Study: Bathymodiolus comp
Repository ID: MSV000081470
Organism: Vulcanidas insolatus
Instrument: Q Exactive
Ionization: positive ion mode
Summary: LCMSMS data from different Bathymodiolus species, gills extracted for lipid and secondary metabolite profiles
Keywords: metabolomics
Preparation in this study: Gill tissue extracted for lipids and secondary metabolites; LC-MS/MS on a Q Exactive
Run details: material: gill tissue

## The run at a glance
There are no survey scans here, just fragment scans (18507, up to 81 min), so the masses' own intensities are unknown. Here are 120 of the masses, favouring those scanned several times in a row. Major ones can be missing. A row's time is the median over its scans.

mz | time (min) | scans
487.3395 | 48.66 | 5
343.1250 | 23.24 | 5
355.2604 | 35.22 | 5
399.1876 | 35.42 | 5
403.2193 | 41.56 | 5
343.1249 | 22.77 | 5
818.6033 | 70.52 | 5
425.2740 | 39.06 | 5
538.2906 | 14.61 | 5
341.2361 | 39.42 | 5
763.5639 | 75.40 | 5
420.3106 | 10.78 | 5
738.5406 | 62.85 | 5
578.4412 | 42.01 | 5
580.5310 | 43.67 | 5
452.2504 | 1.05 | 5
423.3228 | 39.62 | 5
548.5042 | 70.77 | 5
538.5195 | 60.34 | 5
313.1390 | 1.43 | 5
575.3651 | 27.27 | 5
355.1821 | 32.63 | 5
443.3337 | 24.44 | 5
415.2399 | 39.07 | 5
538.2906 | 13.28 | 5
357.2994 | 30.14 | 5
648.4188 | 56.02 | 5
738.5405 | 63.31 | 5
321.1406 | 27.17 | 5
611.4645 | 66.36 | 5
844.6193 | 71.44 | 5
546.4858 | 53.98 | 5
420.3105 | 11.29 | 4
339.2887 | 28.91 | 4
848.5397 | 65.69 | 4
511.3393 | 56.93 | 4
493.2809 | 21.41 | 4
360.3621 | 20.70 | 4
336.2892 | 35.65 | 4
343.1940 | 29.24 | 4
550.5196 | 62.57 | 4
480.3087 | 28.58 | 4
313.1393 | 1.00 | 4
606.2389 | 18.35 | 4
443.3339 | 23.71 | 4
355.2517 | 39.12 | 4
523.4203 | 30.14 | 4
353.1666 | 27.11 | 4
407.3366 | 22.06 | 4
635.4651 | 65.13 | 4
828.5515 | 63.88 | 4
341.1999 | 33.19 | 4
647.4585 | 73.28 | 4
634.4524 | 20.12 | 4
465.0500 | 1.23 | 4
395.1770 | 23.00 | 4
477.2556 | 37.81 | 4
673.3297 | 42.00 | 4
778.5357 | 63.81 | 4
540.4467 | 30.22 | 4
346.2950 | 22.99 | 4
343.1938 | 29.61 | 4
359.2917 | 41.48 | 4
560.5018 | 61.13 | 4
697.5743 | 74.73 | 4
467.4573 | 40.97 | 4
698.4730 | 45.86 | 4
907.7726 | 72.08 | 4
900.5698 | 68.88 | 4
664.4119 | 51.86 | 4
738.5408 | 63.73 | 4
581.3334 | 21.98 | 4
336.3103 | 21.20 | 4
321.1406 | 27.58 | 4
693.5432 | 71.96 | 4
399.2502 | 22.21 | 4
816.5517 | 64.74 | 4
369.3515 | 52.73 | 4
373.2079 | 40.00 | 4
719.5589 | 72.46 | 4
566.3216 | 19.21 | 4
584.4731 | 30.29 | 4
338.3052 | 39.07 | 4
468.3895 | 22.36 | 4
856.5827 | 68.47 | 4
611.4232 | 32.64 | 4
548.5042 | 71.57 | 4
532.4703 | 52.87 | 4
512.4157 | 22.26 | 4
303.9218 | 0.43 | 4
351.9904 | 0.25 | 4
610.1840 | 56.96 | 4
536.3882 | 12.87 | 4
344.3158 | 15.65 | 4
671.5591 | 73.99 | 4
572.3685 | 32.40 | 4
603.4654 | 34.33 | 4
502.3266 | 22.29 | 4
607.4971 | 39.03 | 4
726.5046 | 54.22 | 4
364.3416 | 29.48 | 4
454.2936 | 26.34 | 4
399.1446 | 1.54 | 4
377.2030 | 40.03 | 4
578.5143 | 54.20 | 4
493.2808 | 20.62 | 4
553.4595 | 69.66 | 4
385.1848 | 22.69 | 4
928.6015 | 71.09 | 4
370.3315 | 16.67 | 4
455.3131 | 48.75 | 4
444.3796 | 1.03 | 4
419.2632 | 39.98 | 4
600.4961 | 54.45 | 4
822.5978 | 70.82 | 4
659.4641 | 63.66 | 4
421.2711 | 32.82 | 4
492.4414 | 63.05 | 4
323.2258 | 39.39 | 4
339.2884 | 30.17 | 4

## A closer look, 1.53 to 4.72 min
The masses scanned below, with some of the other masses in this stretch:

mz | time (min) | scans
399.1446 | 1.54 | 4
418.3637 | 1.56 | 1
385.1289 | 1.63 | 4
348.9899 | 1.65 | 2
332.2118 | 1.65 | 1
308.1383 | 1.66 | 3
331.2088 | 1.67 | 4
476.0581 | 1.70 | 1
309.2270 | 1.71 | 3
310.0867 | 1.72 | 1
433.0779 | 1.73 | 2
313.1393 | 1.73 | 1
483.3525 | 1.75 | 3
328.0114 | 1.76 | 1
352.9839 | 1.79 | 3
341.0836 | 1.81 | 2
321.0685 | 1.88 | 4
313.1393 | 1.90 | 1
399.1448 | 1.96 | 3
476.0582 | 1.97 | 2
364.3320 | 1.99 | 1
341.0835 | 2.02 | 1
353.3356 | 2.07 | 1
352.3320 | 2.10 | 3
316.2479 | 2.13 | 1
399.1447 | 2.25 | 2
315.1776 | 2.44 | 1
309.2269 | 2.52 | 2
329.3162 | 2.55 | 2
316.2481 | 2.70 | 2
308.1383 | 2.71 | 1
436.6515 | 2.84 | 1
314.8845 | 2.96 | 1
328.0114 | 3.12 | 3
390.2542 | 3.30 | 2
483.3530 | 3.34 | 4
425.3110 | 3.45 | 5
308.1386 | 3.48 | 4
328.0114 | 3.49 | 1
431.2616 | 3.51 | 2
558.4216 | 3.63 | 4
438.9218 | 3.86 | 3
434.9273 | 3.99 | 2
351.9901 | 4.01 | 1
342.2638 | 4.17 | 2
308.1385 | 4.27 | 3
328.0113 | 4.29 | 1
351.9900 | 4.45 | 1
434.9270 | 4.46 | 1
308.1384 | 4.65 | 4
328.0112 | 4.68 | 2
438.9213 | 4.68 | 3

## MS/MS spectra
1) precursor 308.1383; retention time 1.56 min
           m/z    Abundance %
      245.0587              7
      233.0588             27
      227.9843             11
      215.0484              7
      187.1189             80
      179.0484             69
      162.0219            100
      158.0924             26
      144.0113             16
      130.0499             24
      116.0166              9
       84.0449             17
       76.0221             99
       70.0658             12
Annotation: Low-mass fragments fit 158.0924 C6H12N3O2+, 130.0499 C5H8NO3+, 84.0449 C4H6NO+, 70.0658 C4H8N+. Possible markers: 84.0449 (glutamate or glutamine fragment). Formula: undetermined. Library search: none.

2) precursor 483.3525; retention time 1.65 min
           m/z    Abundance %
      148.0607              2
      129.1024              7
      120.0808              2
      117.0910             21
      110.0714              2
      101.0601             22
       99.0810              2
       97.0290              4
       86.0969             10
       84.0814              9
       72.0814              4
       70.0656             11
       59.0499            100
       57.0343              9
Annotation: Low-mass fragments fit 129.1024 C6H13N2O+, 117.0910 C6H13O2+, 101.0601 C5H9O2+, 86.0969 C5H12N+, 84.0814 C5H10N+, 70.0656 C4H8N+, 59.0499 C3H7O+. Formula: undetermined. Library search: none.

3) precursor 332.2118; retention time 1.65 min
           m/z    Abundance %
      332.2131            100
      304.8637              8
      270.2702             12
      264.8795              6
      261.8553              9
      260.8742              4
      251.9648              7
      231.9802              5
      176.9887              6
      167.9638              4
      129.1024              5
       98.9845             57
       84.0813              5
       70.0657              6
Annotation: Low-mass fragments fit 129.1024 C6H13N2O+, 84.0813 C5H10N+, 70.0657 C4H8N+. Formula: undetermined. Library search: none.

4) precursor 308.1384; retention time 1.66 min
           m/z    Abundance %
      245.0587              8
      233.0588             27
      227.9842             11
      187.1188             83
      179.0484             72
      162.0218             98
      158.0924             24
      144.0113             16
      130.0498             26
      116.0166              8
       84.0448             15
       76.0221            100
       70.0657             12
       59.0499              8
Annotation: Low-mass fragments fit 158.0924 C6H12N3O2+, 130.0498 C5H8NO3+, 84.0448 C4H6NO+, 70.0657 C4H8N+, 59.0499 C3H7O+. Possible markers: 84.0448 (glutamate or glutamine fragment). Formula: undetermined. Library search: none.

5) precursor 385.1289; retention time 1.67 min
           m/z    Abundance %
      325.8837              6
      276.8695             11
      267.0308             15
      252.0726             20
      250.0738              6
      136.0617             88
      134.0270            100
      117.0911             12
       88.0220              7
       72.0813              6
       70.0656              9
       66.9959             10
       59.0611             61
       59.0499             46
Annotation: [M+H]+ of C14H20N6O5S; best candidate, uncertain: S-adenosylhomocysteine, Nc1ncnc2c1ncn2C1OC(CSCCC(N)C(=O)O)C(O)C1O.
Assigned peaks: 59.0499 = C3H7O+ | 59.0611 = C2H7N2+ | 70.0656 = C4H8N+ | 72.0813 = C4H10N+ | 88.0220 = C3H6NS+ | 117.0911 = C6H13O2+ | 134.0270 = C4H8NO2S+ | 252.0726 = C9H10N5O4+ | 267.0308 = C8H7N6O3S+
Candidates for C14H20N6O5S [M+H]+, with the chance of each: S-adenosylhomocysteine, Nc1ncnc2c1ncn2C1OC(CSCCC(N)C(=O)O)C(O)C1O 0.62 | something else 0.38

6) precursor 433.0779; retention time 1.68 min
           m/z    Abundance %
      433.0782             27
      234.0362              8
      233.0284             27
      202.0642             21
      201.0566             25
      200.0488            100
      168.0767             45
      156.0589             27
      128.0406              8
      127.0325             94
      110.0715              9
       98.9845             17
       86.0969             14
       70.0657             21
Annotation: Ion C14H21N6O4S3+, likely [M+H]+ of C14H20N6O4S3; structure open.
Assigned peaks: 70.0657 = C4H8N+ | 86.0969 = C5H12N+ | 110.0715 = C5H8N3+ | 127.0325 = C5H7N2S+ | 156.0589 = C6H10N3S+ | 168.0767 = C7H10N3O2+ | 200.0488 = C7H10N3O2S+ | 433.0782 = C14H21N6O4S3+ precursor
Candidates for C14H20N6O4S3 [M+H]+, with the chance of each: Cn1cnc(SSSc2ncn(C)c2CC(N)C(=O)O)c1CC(N)C(=O)O (in silico) 0.19 | something else 0.81

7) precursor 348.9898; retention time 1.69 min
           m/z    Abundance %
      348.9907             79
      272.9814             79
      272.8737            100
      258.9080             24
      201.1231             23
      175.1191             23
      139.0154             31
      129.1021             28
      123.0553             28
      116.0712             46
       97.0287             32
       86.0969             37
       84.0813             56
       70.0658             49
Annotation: Low-mass fragments fit 123.0553 C6H7N2O+, 116.0712 C5H10NO2+, 97.0287 C5H5O2+, 86.0969 C5H12N+, 84.0813 C5H10N+, 70.0658 C4H8N+. Possible markers: 86.0969 (leucine or isoleucine immonium), 84.0813 (lysine or pipecolate immonium), 70.0658 (proline immonium). Formula: undetermined. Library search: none.

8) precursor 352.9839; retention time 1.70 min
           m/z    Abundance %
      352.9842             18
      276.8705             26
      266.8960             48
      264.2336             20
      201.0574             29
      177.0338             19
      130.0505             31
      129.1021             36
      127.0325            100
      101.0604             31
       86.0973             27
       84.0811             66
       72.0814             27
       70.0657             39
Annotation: Low-mass fragments fit 130.0505 C5H8NO3+, 101.0604 C5H9O2+, 84.0811 C5H10N+, 72.0814 C4H10N+, 70.0657 C4H8N+. Possible markers: 84.0811 (lysine or pipecolate immonium), 70.0657 (proline immonium). Formula: undetermined. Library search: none.

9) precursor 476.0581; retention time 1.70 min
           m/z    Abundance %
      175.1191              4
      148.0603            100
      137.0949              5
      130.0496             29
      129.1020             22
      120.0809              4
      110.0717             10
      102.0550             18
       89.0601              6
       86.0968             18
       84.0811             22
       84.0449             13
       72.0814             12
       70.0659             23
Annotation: Low-mass fragments fit 110.0717 C5H8N3+, 102.0550 C4H8NO2+, 89.0601 C4H9O2+, 86.0968 C5H12N+, 84.0811 C5H10N+, 84.0449 C4H6NO+, 72.0814 C4H10N+, 70.0659 C4H8N+. Possible markers: 86.0968 (leucine or isoleucine immonium), 84.0811 (lysine or pipecolate immonium), 70.0659 (proline immonium). Formula: undetermined. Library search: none.

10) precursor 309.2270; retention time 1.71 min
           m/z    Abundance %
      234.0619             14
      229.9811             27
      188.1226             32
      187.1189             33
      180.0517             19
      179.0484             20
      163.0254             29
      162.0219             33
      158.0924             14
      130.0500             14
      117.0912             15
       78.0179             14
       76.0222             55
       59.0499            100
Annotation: Low-mass fragments fit 158.0924 C6H12N3O2+, 117.0912 C6H13O2+. Formula: undetermined. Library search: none.

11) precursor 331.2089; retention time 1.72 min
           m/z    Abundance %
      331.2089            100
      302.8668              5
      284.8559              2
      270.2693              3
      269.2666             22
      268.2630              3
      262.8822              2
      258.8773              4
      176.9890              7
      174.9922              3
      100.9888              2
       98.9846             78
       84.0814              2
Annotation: Ion C15H32NaO6+, likely [M+Na]+ of C15H32O6; structure open. This ion alone may not settle the call.

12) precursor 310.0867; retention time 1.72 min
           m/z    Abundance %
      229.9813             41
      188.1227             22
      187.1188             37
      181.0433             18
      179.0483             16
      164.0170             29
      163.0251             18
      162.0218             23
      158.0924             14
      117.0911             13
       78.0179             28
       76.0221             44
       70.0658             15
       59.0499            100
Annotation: Low-mass fragments fit 158.0924 C6H12N3O2+, 117.0911 C6H13O2+, 70.0658 C4H8N+. Formula: undetermined. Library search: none.

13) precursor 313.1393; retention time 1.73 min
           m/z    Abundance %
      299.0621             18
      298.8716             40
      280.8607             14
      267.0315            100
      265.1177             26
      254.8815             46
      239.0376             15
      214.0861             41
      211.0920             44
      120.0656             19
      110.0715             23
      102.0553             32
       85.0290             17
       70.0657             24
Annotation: Best ion formula, uncertain: C14H21N2O6+. This spectrum alone may not be enough to confirm it.

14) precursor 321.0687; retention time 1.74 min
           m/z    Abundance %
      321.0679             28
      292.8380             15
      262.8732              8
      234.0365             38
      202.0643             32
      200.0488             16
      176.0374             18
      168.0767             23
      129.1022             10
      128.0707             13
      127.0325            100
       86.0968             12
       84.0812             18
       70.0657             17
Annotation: Ion C10H17N4O4S2+, likely [M+H]+ of C10H16N4O4S2; structure open.
Assigned peaks: 70.0657 = C4H8N+ | 84.0812 = C5H10N+ | 86.0968 = C5H12N+ | 127.0325 = C5H7N2S+ | 128.0707 = C6H10NO2+ | 129.1022 = C6H13N2O+ | 168.0767 = C7H10N3O2+ | 176.0374 = C6H10NO3S+ | 200.0488 = C7H10N3O2S+ | 202.0643 = C7H12N3O2S+ | 234.0365 = C7H12N3O2S2+ loss of C3H5NO2 | 321.0679 = C10H17N4O4S2+ precursor
Candidates for C10H16N4O4S2 [M+H]+, with the chance of each: Cn1cnc(SSCC(N)C(=O)O)c1CC(N)C(=O)O (in silico) 0.21 | something else 0.79

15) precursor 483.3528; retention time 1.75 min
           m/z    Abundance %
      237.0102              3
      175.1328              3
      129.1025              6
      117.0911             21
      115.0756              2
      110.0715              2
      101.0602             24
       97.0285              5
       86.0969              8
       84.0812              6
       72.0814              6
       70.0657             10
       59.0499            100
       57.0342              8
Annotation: Likely PPG (8), CC(O)COC(C)COC(C)COC(C)COC(C)COC(C)COC(C)COC(C)CO (C24H50O9, [M+H]+). Class: Organooxygen compounds.
Assigned peaks: 57.0342 = C3H5O+ | 59.0499 = C3H7O+ | 97.0285 = C5H5O2+ | 101.0602 = C5H9O2+ | 117.0911 = C6H13O2+
Candidates for C24H50O9 [M+H]+, with the chance of each: PPG (8), CC(O)COC(C)COC(C)COC(C)COC(C)COC(C)COC(C)COC(C)CO 0.76 | CC(O)COC(C)COC(C)COC(C)COCC(C)OCC(C)OCC(C)OCC(C)O 0.04 | something else 0.20

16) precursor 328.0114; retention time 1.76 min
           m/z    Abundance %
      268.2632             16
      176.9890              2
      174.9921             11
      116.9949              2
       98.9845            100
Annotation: Best ion formula, uncertain: C9H19Cl3O4P+. The selected precursor is its M+1 isotope peak.

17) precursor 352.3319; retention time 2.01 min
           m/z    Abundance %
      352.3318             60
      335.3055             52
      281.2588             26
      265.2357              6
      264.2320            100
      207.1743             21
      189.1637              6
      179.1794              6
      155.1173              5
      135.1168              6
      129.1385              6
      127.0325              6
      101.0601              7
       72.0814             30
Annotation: Ion C21H42N3O+, likely [M+H]+ of C21H41N3O; structure open.

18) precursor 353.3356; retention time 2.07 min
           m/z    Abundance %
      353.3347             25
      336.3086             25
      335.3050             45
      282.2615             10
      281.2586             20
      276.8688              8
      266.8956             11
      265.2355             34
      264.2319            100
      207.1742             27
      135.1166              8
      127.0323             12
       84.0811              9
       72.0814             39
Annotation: Low-mass fragments fit 84.0811 C5H10N+, 72.0814 C4H10N+. Formula: undetermined. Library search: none.

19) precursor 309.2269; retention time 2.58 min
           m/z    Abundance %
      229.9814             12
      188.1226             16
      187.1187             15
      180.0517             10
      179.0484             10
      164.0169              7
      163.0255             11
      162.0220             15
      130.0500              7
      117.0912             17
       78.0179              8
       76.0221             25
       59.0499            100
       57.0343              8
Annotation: Ion C15H33O6+, likely [M+H]+ of C15H32O6; structure open. Class: Organooxygen compounds.
Assigned peaks: 57.0343 = C3H5O+ | 59.0499 = C3H7O+ | 117.0912 = C6H13O2+
Candidates for C15H32O6 [M+H]+, with the chance of each: PPG (5), CC(O)COC(C)COC(C)COC(C)COC(C)CO 0.11 | something else 0.89

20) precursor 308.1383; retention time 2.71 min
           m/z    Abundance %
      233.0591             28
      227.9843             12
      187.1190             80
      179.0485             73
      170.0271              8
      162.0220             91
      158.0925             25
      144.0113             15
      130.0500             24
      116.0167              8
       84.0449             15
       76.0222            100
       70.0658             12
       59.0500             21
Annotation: Low-mass fragments fit 158.0925 C6H12N3O2+, 130.0500 C5H8NO3+, 84.0449 C4H6NO+, 70.0658 C4H8N+. Possible markers: 84.0449 (glutamate or glutamine fragment). Ranked ion formulas (unconfirmed): C10H22N5O4S+, score 0.28. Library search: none.

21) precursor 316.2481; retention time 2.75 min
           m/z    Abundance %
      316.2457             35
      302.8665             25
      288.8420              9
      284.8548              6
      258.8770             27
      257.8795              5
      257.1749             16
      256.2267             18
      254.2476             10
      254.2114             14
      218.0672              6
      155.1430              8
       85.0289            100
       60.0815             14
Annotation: Lipid: CAR 10:0 (C17H33NO4, [M+H]+).
Assigned peaks: 60.0815 = C3H10N+ | 85.0289 = C4H5O2+ | 155.1430 = C10H19O+ | 254.2114 = C15H28NO2+ loss of C2H6O2 | 257.1749 = C14H25O4+ loss of C3H9N | 316.2457 = C17H34NO4+ precursor

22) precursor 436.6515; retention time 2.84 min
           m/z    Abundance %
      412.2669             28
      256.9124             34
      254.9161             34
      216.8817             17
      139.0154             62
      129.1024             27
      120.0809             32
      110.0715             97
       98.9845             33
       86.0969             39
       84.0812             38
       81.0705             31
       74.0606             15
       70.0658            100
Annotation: Low-mass fragments fit 129.1024 C6H13N2O+, 120.0809 C8H10N+, 110.0715 C5H8N3+, 86.0969 C5H12N+, 84.0812 C5H10N+, 81.0705 C6H9+, 74.0606 C3H8NO+, 70.0658 C4H8N+. Possible markers: 120.0809 (phenylalanine immonium), 110.0715 (histidine immonium), 86.0969 (leucine or isoleucine immonium). Formula: undetermined. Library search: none.

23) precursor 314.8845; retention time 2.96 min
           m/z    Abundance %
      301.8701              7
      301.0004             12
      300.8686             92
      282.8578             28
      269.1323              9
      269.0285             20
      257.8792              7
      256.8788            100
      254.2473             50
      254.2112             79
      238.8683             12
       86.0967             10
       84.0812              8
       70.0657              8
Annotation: Likely inorganic or metal-containing ion.

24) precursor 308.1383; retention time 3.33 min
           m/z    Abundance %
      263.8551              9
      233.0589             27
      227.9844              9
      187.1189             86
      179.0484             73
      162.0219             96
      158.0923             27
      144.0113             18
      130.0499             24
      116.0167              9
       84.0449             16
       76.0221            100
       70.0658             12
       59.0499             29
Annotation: Low-mass fragments fit 130.0499 C5H8NO3+, 84.0449 C4H6NO+, 70.0658 C4H8N+. Possible markers: 84.0449 (glutamate or glutamine fragment). Formula: undetermined. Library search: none.

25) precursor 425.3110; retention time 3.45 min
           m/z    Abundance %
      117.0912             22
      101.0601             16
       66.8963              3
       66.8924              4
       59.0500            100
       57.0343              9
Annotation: [M+H]+ of PPG (7) (C21H44O8); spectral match. O(CC(C)OCC(C)OCC(C)OCC(C)OCC(C)OCC(C)O)C(C)CO. Compound class: Organic oxygen compounds > Organooxygen compounds.
Assigned peaks: 57.0343 = C3H5O+ | 59.0500 = C3H7O+ | 117.0912 = C6H13O2+

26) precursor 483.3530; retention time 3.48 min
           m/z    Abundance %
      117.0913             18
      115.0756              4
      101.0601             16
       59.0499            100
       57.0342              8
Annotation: [M+H]+, C24H50O9, CC(O)COC(C)COC(C)COC(C)COC(C)COC(C)COC(C)COC(C)CO, PPG (8) [level 2].
Assigned peaks: 57.0342 = C3H5O+ | 59.0499 = C3H7O+ | 115.0756 = C6H11O2+ | 117.0913 = C6H13O2+

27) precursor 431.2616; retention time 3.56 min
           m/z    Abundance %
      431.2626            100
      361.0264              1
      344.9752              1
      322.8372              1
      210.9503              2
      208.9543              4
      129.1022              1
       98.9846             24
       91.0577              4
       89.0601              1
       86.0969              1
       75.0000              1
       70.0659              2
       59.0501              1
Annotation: Composition C20H40NaO8+; not identified further. This ion alone may not settle the call.
Assigned peaks: 59.0501 = C3H7O+ | 431.2626 = C20H40NaO8+ precursor

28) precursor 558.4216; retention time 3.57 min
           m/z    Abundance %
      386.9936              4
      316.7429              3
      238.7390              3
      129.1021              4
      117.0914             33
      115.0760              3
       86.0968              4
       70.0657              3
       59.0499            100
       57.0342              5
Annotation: [M+NH4]+ of C27H56O10: PPG (9), CC(O)COC(C)COC(C)COC(C)COC(C)COC(C)COC(C)COC(C)COC(C)CO, or an isomer much like it. Class: Organooxygen compounds.
Assigned peaks: 57.0342 = C3H5O+ | 59.0499 = C3H7O+ | 117.0914 = C6H13O2+
Candidates for C27H56O10 [M+NH4]+, with the chance of each: PPG (9), CC(O)COC(C)COC(C)COC(C)COC(C)COC(C)COC(C)COC(C)COC(C)CO 0.48 | something else 0.52

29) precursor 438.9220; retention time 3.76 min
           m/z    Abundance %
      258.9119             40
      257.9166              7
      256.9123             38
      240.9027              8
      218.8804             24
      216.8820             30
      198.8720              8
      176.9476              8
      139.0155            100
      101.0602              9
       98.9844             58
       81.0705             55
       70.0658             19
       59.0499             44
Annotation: Low-mass fragments fit 101.0602 C5H9O2+, 81.0705 C6H9+, 70.0658 C4H8N+. Possible markers: 70.0658 (proline immonium). Formula: undetermined. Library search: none.

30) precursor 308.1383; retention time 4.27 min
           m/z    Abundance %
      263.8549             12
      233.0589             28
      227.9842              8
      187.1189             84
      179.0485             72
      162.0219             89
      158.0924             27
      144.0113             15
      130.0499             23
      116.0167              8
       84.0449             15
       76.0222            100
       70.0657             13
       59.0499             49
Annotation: Low-mass fragments fit 158.0924 C6H12N3O2+, 130.0499 C5H8NO3+, 84.0449 C4H6NO+, 70.0657 C4H8N+. Ranked ion formulas (unconfirmed): C10H22N5O4S+, score 0.23. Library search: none.

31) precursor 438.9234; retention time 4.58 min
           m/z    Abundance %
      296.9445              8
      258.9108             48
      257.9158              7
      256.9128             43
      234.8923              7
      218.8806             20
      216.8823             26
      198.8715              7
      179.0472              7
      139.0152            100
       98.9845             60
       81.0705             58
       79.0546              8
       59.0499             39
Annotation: Low-mass fragments fit 81.0705 C6H9+, 79.0546 C6H7+. Formula: undetermined. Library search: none.

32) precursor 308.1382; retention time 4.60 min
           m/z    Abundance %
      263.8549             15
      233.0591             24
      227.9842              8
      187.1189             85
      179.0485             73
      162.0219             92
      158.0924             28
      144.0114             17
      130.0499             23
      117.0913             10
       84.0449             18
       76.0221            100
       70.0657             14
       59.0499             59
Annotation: Low-mass fragments fit 158.0924 C6H12N3O2+, 130.0499 C5H8NO3+, 117.0913 C6H13O2+, 84.0449 C4H6NO+, 70.0657 C4H8N+, 59.0499 C3H7O+. Possible markers: 84.0449 (glutamate or glutamine fragment). Ranked ion formulas (unconfirmed): C10H22N5O4S+, score 0.16. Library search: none.

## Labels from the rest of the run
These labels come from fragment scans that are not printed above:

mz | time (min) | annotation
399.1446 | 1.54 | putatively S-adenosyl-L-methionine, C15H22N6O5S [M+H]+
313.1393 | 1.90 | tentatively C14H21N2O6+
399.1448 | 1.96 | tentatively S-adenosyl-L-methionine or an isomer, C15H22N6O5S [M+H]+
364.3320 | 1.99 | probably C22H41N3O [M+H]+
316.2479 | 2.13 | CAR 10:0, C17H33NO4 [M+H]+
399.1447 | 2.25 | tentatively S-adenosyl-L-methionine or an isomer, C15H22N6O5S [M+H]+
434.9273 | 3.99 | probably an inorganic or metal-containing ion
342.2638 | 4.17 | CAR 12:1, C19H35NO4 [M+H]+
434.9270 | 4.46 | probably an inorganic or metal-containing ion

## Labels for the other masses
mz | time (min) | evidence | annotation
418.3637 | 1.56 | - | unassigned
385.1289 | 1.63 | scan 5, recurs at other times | tentatively S-adenosylhomocysteine, C14H20N6O5S [M+H]+ (perhaps background, or a peak's tail)
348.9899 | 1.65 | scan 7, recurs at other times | unassigned (perhaps background, or a peak's tail)
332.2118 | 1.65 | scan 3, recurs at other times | unassigned (perhaps background, or a peak's tail)
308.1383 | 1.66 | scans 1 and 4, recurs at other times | unassigned (perhaps background, or a peak's tail)
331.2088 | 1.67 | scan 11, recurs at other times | probably C15H32O6 [M+Na]+ (perhaps background, or a peak's tail)
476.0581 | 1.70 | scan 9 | unassigned
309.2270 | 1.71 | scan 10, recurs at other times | unassigned (perhaps background, or a peak's tail)
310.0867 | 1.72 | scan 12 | unassigned
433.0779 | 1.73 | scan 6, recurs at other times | probably C14H20N6O4S3 [M+H]+ (perhaps background, or a peak's tail)
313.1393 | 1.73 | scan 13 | tentatively C14H21N2O6+
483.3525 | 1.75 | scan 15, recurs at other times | likely PPG (8), C24H50O9 [M+H]+, usually a lab contaminant (perhaps background, or a peak's tail)
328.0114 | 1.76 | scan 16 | perhaps an isotope peak of C9H19Cl3O4P+
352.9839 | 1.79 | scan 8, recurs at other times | unassigned (perhaps background, or a peak's tail)
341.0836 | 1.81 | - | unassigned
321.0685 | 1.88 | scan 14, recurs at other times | probably C10H16N4O4S2 [M+H]+ (perhaps background, or a peak's tail)
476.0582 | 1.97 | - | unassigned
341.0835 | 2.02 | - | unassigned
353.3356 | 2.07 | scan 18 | unassigned
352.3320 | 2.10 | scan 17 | probably C21H41N3O [M+H]+
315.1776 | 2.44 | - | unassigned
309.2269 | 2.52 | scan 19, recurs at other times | probably C15H32O6 [M+H]+ (perhaps background, or a peak's tail)
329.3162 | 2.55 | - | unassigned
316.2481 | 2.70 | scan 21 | CAR 10:0, C17H33NO4 [M+H]+
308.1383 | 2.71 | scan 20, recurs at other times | unassigned (perhaps background, or a peak's tail)
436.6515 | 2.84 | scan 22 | unassigned
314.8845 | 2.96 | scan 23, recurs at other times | probably an inorganic or metal-containing ion (perhaps background, or a peak's tail)
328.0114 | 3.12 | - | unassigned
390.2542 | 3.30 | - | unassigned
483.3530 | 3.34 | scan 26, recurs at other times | putatively PPG (8), C24H50O9 [M+H]+, usually a lab contaminant (perhaps background, or a peak's tail)
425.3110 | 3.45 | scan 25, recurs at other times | putatively PPG (7), C21H44O8 [M+H]+, usually a lab contaminant (perhaps background, or a peak's tail)
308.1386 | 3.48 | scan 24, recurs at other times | unassigned (perhaps background, or a peak's tail)
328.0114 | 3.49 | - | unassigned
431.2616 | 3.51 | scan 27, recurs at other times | probably C20H40NaO8+ (perhaps background, or a peak's tail)
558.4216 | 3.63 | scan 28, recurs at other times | PPG (9) or an isomer, C27H56O10 [M+NH4]+, usually a lab contaminant (perhaps background, or a peak's tail)
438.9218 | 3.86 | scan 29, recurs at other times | unassigned (perhaps background, or a peak's tail)
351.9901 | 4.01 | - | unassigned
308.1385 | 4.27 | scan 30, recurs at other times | unassigned (perhaps background, or a peak's tail)
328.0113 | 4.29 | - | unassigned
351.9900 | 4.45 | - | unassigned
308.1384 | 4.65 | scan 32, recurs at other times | unassigned (perhaps background, or a peak's tail)
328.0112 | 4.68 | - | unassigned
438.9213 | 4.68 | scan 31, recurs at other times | unassigned (perhaps background, or a peak's tail)